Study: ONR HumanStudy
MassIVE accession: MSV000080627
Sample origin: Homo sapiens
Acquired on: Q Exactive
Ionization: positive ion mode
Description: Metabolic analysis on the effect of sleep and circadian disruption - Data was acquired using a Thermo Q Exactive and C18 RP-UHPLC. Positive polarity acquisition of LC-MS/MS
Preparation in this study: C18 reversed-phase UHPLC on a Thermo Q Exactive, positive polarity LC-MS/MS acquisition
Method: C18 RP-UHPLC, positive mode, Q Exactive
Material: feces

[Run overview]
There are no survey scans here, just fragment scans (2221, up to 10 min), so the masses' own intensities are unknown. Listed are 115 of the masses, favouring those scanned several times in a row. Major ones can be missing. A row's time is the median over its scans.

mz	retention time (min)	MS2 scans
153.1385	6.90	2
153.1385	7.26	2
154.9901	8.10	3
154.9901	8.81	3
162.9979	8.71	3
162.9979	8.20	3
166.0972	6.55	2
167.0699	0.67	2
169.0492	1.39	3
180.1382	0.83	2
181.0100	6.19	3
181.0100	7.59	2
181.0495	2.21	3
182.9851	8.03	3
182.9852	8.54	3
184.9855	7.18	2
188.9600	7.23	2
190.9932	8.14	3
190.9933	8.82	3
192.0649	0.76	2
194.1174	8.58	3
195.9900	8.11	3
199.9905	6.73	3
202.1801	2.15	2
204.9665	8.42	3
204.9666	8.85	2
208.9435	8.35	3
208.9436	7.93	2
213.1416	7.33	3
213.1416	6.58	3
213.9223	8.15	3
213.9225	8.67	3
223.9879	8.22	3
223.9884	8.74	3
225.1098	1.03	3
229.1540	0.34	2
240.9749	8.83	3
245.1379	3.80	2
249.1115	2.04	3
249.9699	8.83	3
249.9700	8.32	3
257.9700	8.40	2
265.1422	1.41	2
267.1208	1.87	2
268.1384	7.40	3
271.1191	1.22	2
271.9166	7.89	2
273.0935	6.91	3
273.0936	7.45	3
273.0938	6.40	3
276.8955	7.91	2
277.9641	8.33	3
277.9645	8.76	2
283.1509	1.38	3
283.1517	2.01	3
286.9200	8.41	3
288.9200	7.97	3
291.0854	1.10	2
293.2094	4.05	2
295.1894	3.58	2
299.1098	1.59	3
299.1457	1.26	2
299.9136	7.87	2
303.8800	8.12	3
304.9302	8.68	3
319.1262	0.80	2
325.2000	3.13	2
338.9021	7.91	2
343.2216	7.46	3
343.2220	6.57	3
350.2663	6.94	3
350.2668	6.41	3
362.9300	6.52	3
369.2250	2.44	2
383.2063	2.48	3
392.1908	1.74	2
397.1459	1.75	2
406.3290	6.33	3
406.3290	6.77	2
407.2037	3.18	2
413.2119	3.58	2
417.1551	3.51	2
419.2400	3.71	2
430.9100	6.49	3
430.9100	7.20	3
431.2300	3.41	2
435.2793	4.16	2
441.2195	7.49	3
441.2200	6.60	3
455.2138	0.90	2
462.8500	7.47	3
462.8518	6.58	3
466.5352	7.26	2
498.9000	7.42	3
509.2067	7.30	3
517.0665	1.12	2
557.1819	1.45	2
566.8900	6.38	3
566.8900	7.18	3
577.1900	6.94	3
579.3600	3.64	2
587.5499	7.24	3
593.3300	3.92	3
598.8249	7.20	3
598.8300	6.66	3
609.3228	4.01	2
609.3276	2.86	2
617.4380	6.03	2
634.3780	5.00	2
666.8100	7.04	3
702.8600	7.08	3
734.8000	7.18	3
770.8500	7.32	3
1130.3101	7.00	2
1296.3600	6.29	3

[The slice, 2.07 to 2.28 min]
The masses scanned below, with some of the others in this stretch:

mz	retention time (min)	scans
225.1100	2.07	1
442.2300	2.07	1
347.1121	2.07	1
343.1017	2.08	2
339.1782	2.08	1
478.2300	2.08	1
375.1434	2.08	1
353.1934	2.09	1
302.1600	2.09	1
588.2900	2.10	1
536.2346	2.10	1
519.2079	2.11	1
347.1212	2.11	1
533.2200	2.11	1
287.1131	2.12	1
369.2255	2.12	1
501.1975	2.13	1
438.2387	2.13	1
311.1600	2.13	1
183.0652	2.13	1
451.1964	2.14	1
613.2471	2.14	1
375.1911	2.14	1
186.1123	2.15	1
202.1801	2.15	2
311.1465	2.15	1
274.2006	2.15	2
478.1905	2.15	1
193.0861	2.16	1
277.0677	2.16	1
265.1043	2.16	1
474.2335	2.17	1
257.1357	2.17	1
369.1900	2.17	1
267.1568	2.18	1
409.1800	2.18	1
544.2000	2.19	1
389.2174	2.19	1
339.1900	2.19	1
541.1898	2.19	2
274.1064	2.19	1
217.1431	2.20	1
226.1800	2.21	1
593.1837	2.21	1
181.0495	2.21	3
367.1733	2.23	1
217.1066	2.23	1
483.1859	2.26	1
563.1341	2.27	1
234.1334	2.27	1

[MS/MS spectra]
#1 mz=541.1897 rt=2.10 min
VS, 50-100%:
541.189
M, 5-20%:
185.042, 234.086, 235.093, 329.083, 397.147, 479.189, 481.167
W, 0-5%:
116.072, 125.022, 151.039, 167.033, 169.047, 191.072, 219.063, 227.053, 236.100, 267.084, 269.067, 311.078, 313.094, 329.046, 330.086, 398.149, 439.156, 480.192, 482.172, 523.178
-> Likely formula C23H34O13 ([M+Na]+, ion C23H34NaO13+). Confidence 0.98. Class: Saccharolipids.
Peak formulas, by exact mass:
m/z 125.022 C4H6NaO3+
m/z 151.039 C8H7O3+
m/z 167.033 C8H7O4+
m/z 169.047 C6H10NaO4+
m/z 185.042 C6H10NaO5+
m/z 219.063 C10H12NaO4+
m/z 227.053 C8H12NaO6+
m/z 234.086 C11H15NaO4+•
m/z 235.093 C11H16NaO4+
m/z 267.084 C11H16NaO6+
m/z 269.067 C12H13O7+
m/z 311.078 C14H15O8+
m/z 313.094 C14H17O8+
m/z 329.083 C12H18NaO9+
m/z 439.156 C19H28NaO10+ loss of C4H6O3
m/z 479.189 C22H32NaO10+ loss of CH2O3
m/z 481.167 C21H30NaO11+ loss of C2H4O2
m/z 541.189 C23H34NaO13+ precursor
Candidates for C23H34O13 [M+Na]+, with the chance of each:
COc1cc(CCCO)cc(OC)c1OC1OC(COC(=O)CC(C)(O)CC(=O)O)C(O)C(O)C1O (in silico) (21%)
something else (79%)

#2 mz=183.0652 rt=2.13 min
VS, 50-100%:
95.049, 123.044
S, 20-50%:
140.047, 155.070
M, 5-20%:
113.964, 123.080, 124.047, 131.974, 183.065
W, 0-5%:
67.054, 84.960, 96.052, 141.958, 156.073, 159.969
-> Likely formula C9H10O4 ([M+H]+, ion C9H11O4+). Confidence 0.96.
Peak formulas, by exact mass:
m/z 95.049 C6H7O+ loss of C3H4O3
m/z 123.044 C7H7O2+ loss of C2H4O2
m/z 140.047 C7H8O3+•
m/z 155.070 C8H11O3+ loss of CO
m/z 183.065 C9H11O4+ precursor
Candidates for C9H10O4 [M+H]+, with the chance of each:
Syringaldehyde, COc1cc(C=O)cc(OC)c1O (14%)
5-hydroxy-2,4-dimethoxybenzaldehyde, COc1cc(OC)c(C=O)cc1O (3%)
4-hydroxy-2,5-dimethoxybenzaldehyde, COc1cc(C=O)c(OC)cc1O (3%)
something else (80%)

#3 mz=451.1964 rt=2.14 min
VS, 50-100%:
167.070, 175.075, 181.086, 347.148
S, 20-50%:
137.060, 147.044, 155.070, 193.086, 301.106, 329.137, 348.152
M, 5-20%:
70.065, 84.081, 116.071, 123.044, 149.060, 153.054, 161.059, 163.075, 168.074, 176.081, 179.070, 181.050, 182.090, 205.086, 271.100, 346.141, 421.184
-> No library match. No formula scored well. Mass differences fit CH2O to 421.184. Low-mass fragments fit 116.071 C5H10NO2+, 84.081 C5H10N+, 70.065 C4H8N+.

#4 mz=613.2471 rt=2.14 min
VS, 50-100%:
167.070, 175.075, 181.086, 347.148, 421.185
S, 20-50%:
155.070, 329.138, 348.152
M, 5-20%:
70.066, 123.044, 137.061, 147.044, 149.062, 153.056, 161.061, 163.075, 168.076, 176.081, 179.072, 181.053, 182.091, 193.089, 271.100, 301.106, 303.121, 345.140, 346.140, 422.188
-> Likely formula C29H40O14 ([M+H]+, ion C29H41O14+). Confidence 0.97. Class: 2-arylbenzofuran flavonoids.
Peak formulas, by exact mass:
m/z 123.044 C7H7O2+
m/z 147.044 C9H7O2+
m/z 155.070 C8H11O3+
m/z 163.075 C10H11O2+
m/z 167.070 C9H11O3+
m/z 175.075 C11H11O2+
m/z 181.086 C10H13O3+
m/z 301.106 C17H17O5+
m/z 303.121 C17H19O5+
m/z 329.138 C19H21O5+
m/z 345.140 C12H25O11+
m/z 346.140 C19H22O6+•
m/z 347.148 C19H23O6+
m/z 421.185 C22H29O8+ loss of C7H12O6

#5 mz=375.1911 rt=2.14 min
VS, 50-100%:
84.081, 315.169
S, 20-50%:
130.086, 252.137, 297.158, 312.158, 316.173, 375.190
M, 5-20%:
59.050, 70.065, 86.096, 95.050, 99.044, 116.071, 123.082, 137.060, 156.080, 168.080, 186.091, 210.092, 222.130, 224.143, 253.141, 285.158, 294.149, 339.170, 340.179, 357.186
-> Likely formula C20H26N2O5 ([M+H]+, ion C20H27N2O5+). Confidence 0.86.
Peak formulas, by exact mass:
m/z 59.050 C3H7O+
m/z 70.065 C4H8N+
m/z 84.081 C5H10N+
m/z 86.096 C5H12N+
m/z 95.050 C6H7O+
m/z 99.044 C5H7O2+
m/z 116.071 C5H10NO2+
m/z 130.086 C6H12NO2+
m/z 137.060 C8H9O2+
m/z 156.080 C11H10N+
m/z 168.080 C12H10N+
m/z 186.091 C12H12NO+ loss of C8H15NO4
m/z 210.092 C14H12NO+ loss of C6H15NO4
m/z 224.143 C16H18N+ loss of C4H9NO5
m/z 252.137 C17H18NO+ loss of C3H9NO4
m/z 285.158 C17H21N2O2+ loss of C3H6O3
m/z 294.149 C19H20NO2+
m/z 297.158 C18H21N2O2+ loss of C2H6O3
m/z 312.158 C19H22NO3+ loss of CH5NO2
m/z 315.169 C18H23N2O3+ loss of C2H4O2
m/z 339.170 C20H23N2O3+ loss of 2 H2O
m/z 375.190 C20H27N2O5+ precursor

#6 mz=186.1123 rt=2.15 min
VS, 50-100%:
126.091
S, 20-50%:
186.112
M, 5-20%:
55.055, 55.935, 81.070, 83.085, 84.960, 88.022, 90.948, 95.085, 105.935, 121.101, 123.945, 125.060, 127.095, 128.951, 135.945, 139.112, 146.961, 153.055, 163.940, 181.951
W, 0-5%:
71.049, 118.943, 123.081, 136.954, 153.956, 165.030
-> Likely formula C9H15NO3 ([M+H]+, ion C9H16NO3+). This scan alone may not settle the call. Confidence 0.76.
Peak formulas, by exact mass:
m/z 55.055 C4H7+ loss of C5H9NO3
m/z 71.049 C4H7O+ loss of C5H9NO2
m/z 81.070 C6H9+ loss of C3H7NO3
m/z 83.085 C6H11+ loss of C3H5NO3
m/z 95.085 C7H11+ loss of C2H5NO3
m/z 125.060 C7H9O2+ loss of C2H7NO
m/z 126.091 C7H12NO+ loss of C2H4O2
m/z 186.112 C9H16NO3+ precursor

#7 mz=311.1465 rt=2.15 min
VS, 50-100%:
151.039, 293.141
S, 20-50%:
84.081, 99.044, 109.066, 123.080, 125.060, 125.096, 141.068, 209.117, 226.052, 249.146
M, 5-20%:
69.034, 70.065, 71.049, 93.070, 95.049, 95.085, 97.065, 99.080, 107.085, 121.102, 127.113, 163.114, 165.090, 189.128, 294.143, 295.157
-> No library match. No formula scored well. Mass differences fit C6H10O4 to 165.090. Low-mass fragments fit 107.085 C8H11+, 95.085 C7H11+, 93.070 C7H9+, 84.081 C5H10N+, 70.065 C4H8N+. Often a marker: 84.081 (lysine or pipecolate immonium), 70.065 (proline immonium); isomers are possible.

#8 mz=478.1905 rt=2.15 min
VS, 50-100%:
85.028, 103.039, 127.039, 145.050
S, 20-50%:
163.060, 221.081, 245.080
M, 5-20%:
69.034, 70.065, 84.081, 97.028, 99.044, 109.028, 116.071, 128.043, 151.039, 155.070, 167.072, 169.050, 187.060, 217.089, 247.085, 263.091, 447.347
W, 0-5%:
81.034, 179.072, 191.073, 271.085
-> Likely formula C20H28O12 ([M+NH4]+, ion C20H32NO12+). Confidence 0.96.
Peak formulas, by exact mass:
m/z 69.034 C4H5O+
m/z 81.034 C5H5O+
m/z 85.028 C4H5O2+
m/z 97.028 C5H5O2+
m/z 99.044 C5H7O2+
m/z 103.039 C4H7O3+
m/z 109.028 C6H5O2+
m/z 127.039 C6H7O3+
m/z 145.050 C6H9O4+
m/z 151.039 C8H7O3+
m/z 155.070 C8H11O3+
m/z 163.060 C6H11O5+
m/z 169.050 C8H9O4+
m/z 187.060 C8H11O5+
m/z 221.081 C12H13O4+
m/z 245.080 C14H13O4+

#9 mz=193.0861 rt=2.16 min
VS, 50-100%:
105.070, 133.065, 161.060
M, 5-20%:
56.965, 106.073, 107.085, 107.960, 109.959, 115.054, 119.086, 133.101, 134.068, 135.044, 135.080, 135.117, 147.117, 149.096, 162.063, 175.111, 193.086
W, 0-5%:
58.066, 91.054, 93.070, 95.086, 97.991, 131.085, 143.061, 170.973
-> Ion formula C11H13O3+; adduct and structure open. Confidence 1.00.
Peak formulas, by exact mass:
m/z 91.054 C7H7+ loss of C4H6O3
m/z 93.070 C7H9+ loss of C4H4O3
m/z 95.086 C7H11+ loss of C4H2O3
m/z 105.070 C8H9+ loss of C3H4O3
m/z 107.085 C8H11+ loss of C3H2O3
m/z 115.054 C9H7+ loss of C2H6O3
m/z 119.086 C9H11+ loss of C2H2O3
m/z 133.065 C9H9O+ loss of C2H4O2
m/z 135.044 C8H7O2+ loss of C3H6O
m/z 135.080 C9H11O+ loss of C2H2O2
m/z 149.096 C10H13O+ loss of CO2
m/z 161.060 C10H9O2+ loss of CH4O
m/z 193.086 C11H13O3+ precursor

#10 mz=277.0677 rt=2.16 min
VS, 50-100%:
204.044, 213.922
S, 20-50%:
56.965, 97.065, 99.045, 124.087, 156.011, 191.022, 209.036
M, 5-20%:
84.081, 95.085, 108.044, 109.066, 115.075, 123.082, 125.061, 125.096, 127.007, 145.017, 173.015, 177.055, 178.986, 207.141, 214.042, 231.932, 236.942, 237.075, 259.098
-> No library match. No formula scored well. Low-mass fragments fit 109.066 C7H9O+, 99.045 C5H7O2+, 95.085 C7H11+, 84.081 C5H10N+.

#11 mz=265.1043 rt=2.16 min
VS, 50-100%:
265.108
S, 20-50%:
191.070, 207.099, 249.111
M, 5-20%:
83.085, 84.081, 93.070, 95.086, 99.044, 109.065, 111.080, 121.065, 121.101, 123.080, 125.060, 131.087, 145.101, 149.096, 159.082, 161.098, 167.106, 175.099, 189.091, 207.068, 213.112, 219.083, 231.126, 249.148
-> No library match. No formula scored well. Low-mass fragments fit 121.101 C9H13+, 95.086 C7H11+, 93.070 C7H9+, 84.081 C5H10N+, 83.085 C6H11+. Often a marker: 84.081 (lysine or pipecolate immonium); isomers are possible.

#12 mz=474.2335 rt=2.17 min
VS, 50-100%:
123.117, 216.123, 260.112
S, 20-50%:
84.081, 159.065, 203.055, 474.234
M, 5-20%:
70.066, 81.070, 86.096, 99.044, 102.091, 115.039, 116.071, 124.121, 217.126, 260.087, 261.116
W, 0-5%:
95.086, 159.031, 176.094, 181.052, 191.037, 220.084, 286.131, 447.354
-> Tentative composition C22H36NO10+. Confidence 0.70.
Peak formulas, by exact mass:
m/z 70.066 C4H8N+
m/z 81.070 C6H9+
m/z 84.081 C5H10N+
m/z 86.096 C5H12N+
m/z 95.086 C7H11+
m/z 99.044 C5H7O2+
m/z 102.091 C5H12NO+
m/z 115.039 C5H7O3+
m/z 116.071 C5H10NO2+
m/z 123.117 C9H15+
m/z 159.065 C7H11O4+
m/z 203.055 C8H11O6+
m/z 216.123 C10H18NO4+
m/z 260.112 C11H18NO6+
m/z 474.234 C22H36NO10+ precursor

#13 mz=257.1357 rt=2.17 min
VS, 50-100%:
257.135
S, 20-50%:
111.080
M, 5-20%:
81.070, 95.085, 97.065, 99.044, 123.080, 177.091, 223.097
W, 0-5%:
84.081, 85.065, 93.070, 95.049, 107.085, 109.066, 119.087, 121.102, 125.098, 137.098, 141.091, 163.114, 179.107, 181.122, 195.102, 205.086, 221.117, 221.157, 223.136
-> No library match. No formula scored well. Low-mass fragments fit 107.085 C8H11+, 95.085 C7H11+, 93.070 C7H9+, 84.081 C5H10N+, 81.070 C6H9+.

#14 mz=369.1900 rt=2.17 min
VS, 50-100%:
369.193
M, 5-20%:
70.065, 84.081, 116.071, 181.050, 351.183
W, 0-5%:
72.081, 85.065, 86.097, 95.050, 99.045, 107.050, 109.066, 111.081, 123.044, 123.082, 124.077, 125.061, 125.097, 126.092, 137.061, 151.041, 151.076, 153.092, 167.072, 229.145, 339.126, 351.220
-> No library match. No formula scored well. Low-mass fragments fit 126.092 C7H12NO+, 125.061 C7H9O2+, 116.071 C5H10NO2+, 111.081 C7H11O+, 107.050 C7H7O+, 99.045 C5H7O2+, 95.050 C6H7O+, 86.097 C5H12N+, 84.081 C5H10N+, 72.081 C4H10N+, 70.065 C4H8N+. Often a marker: 86.097 (leucine or isoleucine immonium), 84.081 (lysine or pipecolate immonium), 70.065 (proline immonium); isomers are possible.

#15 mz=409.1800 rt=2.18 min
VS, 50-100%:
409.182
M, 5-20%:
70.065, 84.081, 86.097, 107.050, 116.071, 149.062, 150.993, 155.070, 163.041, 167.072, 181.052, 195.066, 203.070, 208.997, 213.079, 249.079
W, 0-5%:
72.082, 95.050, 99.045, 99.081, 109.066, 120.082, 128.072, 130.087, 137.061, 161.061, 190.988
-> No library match. No formula scored well. Low-mass fragments fit 130.087 C6H12NO2+, 128.072 C6H10NO2+, 116.071 C5H10NO2+, 109.066 C7H9O+, 107.050 C7H7O+, 99.081 C6H11O+, 99.045 C5H7O2+, 95.050 C6H7O+, 86.097 C5H12N+, 84.081 C5H10N+, 72.082 C4H10N+, 70.065 C4H8N+. Often a marker: 86.097 (leucine or isoleucine immonium), 84.081 (lysine or pipecolate immonium), 70.065 (proline immonium); isomers are possible.

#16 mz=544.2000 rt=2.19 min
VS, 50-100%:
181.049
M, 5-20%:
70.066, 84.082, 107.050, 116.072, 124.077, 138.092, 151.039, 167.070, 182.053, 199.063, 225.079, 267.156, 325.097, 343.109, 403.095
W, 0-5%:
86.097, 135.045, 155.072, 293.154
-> Tentative composition C24H34NO13+. Confidence 0.59.
Peak formulas, by exact mass:
m/z 107.050 C7H7O+
m/z 135.045 C8H7O2+
m/z 151.039 C8H7O3+
m/z 167.070 C9H11O3+
m/z 181.049 C9H9O4+
m/z 225.079 C14H11NO2+•
m/z 293.154 C20H21O2+

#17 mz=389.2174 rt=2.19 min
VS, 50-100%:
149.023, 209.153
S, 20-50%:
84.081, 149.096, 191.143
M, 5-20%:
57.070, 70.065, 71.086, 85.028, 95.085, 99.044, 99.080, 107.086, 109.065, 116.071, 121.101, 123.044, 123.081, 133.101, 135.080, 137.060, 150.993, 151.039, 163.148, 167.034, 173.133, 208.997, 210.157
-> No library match. No formula scored well. Mass differences fit C6H12O6 to 209.153. Low-mass fragments fit 173.133 C13H17+, 163.148 C12H19+, 133.101 C10H13+, 121.101 C9H13+, 116.071 C5H10NO2+, 107.086 C8H11+, 95.085 C7H11+, 85.028 C4H5O2+, 84.081 C5H10N+, 71.086 C5H11+, 70.065 C4H8N+, 57.070 C4H9+. Often a marker: 84.081 (lysine or pipecolate immonium); isomers are possible.

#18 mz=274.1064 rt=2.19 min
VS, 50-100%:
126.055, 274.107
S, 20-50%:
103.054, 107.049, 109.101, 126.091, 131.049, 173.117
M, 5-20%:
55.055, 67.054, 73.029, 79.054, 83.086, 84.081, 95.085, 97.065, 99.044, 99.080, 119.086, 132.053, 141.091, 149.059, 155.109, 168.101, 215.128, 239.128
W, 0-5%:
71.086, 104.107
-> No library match. Tentative formulas, best first: C15H16NO4+, score 0.54. If right, neutral C15H15NO4, [M+H]+. Assuming C15H16NO4+: fragments: 149.059 C9H9O2+, 131.049 C9H7O+, 126.091 C7H12NO+, 126.055 C6H8NO2+, 119.086 C9H11+, 107.049 C7H7O+, 103.054 C8H7+, 99.080 C6H11O+, 99.044 C5H7O2+, 97.065 C6H9O+, 95.085 C7H11+, 84.081 C5H10N+, 83.086 C6H11+, 79.054 C6H7+, 73.029 C3H5O2+, 71.086 C5H11+, 67.054 C5H7+, 55.055 C4H7+.

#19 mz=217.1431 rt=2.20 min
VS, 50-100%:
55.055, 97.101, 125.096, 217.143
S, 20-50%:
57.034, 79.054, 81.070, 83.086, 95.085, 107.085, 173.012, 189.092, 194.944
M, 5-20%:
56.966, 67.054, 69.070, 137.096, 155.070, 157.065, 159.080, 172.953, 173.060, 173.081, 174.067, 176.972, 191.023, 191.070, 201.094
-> A weak lead: MG 8:0;O, C11H22O5, [M+H-H2O]+. Confidence 0.73.
Peak formulas, by exact mass:
m/z 55.055 C4H7+ loss of C7H14O4
m/z 57.034 C3H5O+ loss of C8H16O3
m/z 67.054 C5H7+ loss of C6H14O4
m/z 69.070 C5H9+ loss of C6H12O4
m/z 79.054 C6H7+
m/z 81.070 C6H9+ loss of C5H12O4
m/z 83.086 C6H11+ loss of C5H10O4
m/z 95.085 C7H11+ loss of C4H10O4
m/z 97.101 C7H13+ loss of C4H8O4
m/z 107.085 C8H11+
m/z 137.096 C9H13O+
m/z 155.070 C8H11O3+
m/z 173.081 C8H13O4+ loss of C3H8
m/z 217.143 C11H21O4+ precursor

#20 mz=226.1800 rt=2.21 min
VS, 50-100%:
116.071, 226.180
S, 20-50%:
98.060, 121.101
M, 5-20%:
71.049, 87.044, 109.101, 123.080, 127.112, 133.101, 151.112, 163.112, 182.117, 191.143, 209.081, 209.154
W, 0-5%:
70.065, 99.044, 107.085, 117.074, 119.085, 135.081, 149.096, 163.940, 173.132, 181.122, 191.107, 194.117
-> Ion formula C13H24NO2+; adduct and structure open. Confidence 0.96.
Peak formulas, by exact mass:
m/z 71.049 C4H7O+ loss of C9H17NO
m/z 87.044 C4H7O2+ loss of C9H17N
m/z 99.044 C5H7O2+ loss of C8H17N
m/z 107.085 C8H11+ loss of C5H13NO2
m/z 109.101 C8H13+ loss of C5H11NO2
m/z 119.085 C9H11+
m/z 121.101 C9H13+ loss of C4H11NO2
m/z 127.112 C8H15O+ loss of C5H9NO
m/z 133.101 C10H13+
m/z 149.096 C10H13O+
m/z 151.112 C10H15O+ loss of C3H9NO
m/z 163.112 C11H15O+
m/z 173.132 C13H17+ loss of 2 H2O + NH3
m/z 181.122 C11H17O2+ loss of C2H7N
m/z 182.117 C10H16NO2+ loss of C3H8
m/z 191.143 C13H19O+ loss of H2O + NH3
m/z 209.154 C13H21O2+ loss of NH3
m/z 226.180 C13H24NO2+ precursor

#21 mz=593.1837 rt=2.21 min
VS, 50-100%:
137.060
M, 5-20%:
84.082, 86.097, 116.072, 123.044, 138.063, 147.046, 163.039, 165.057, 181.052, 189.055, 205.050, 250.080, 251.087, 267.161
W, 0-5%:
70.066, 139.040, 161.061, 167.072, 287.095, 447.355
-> Likely formula C26H34O14 ([M+Na]+, ion C26H34NaO14+). This scan alone may not settle the call. Confidence 0.75.
Peak formulas, by exact mass:
m/z 123.044 C7H7O2+
m/z 137.060 C8H9O2+
m/z 163.039 C9H7O3+
m/z 189.055 C11H9O3+
m/z 205.050 C11H9O4+
m/z 267.161 C15H23O4+

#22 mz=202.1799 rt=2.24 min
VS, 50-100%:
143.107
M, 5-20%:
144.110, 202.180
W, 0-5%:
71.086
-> [M]+ of C11H24NO2; best candidate, uncertain: Hexanoylcholine, CCCCCC(=O)OCC[N+](C)(C)C. Confidence 0.51. Class: Organonitrogen compounds.
Peak formulas, by exact mass:
m/z 143.107 C8H15O2+ loss of C3H9N
m/z 202.180 C11H24NO2+ precursor
Candidates for C11H24NO2 [M]+, with the chance of each:
Hexanoylcholine, CCCCCC(=O)OCC[N+](C)(C)C (51%)
something else (49%)

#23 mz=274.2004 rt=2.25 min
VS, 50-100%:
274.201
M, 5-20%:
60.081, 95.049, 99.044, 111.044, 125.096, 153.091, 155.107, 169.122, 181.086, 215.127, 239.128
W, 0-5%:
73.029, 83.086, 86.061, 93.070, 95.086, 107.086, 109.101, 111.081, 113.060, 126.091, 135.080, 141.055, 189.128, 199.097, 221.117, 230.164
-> Likely formula C14H28NO4 ([M]+, ion C14H28NO4+). This scan alone may not settle the call. Confidence 0.73.
Peak formulas, by exact mass:
m/z 60.081 C3H10N+
m/z 73.029 C3H5O2+
m/z 83.086 C6H11+ loss of C8H17NO4
m/z 86.061 C4H8NO+ loss of C10H20O3
m/z 93.070 C7H9+
m/z 95.049 C6H7O+
m/z 95.086 C7H11+ loss of C7H17NO4
m/z 99.044 C5H7O2+ loss of C9H21NO2
m/z 107.086 C8H11+
m/z 109.101 C8H13+ loss of C6H15NO4
m/z 111.044 C6H7O2+
m/z 111.081 C7H11O+ loss of C7H17NO3
m/z 113.060 C6H9O2+ loss of C8H19NO2
m/z 126.091 C7H12NO+ loss of C7H16O3
m/z 135.080 C9H11O+
m/z 141.055 C7H9O3+
m/z 155.107 C9H15O2+ loss of C5H13NO2
m/z 169.122 C10H17O2+ loss of C4H11NO2
m/z 189.128 C13H17O+
m/z 215.127 C11H19O4+ loss of C3H9N
m/z 274.201 C14H28NO4+ precursor

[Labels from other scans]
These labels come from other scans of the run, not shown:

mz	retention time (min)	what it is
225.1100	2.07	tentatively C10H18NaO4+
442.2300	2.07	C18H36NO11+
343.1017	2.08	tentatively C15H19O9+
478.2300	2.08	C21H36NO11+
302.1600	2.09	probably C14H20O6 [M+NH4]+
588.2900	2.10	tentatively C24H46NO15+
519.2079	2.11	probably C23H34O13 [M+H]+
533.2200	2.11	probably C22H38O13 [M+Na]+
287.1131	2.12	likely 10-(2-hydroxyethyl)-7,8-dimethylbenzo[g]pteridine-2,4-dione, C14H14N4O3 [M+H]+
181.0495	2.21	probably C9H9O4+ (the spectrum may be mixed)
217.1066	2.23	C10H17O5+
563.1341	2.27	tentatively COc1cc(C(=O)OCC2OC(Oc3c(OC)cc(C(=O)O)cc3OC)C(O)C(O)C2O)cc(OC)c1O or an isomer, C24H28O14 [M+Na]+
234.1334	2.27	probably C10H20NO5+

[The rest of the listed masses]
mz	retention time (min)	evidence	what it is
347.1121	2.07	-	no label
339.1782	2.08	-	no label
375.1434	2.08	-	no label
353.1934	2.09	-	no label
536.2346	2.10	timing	probably [M+NH4]+ of the molecule that gives 519.2079 (C23H34O13)
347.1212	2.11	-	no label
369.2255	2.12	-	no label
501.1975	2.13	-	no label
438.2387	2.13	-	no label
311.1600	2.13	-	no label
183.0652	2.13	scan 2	probably C9H10O4 [M+H]+
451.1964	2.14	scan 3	no label
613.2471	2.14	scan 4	probably C29H40O14 [M+H]+
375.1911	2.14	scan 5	probably C20H26N2O5 [M+H]+
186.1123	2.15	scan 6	probably C9H15NO3 [M+H]+
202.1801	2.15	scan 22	tentatively Hexanoylcholine, C11H24NO2 [M]+
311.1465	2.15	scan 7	no label
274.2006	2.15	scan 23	probably C14H28NO4 [M]+
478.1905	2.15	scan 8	probably C20H28O12 [M+NH4]+
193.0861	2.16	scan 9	C11H13O3+
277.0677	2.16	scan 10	no label
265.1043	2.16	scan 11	no label
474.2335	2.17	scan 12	tentatively C22H36NO10+
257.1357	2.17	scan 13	no label
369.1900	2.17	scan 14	no label
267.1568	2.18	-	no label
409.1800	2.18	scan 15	no label
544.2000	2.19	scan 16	tentatively C24H34NO13+
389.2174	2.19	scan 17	no label
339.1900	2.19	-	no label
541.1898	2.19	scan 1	probably C23H34O13 [M+Na]+
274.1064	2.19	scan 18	no label
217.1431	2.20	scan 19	tentatively MG 8:0;O, C11H22O5 [M+H-H2O]+
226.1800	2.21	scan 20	C13H24NO2+
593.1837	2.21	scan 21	probably C26H34O14 [M+Na]+
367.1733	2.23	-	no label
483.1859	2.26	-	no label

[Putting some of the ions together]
- At 2.11 min, 2 masses probably come from one molecule, C23H34O13: 519.2079 [M+H]+ and 536.2346 [M+NH4]+.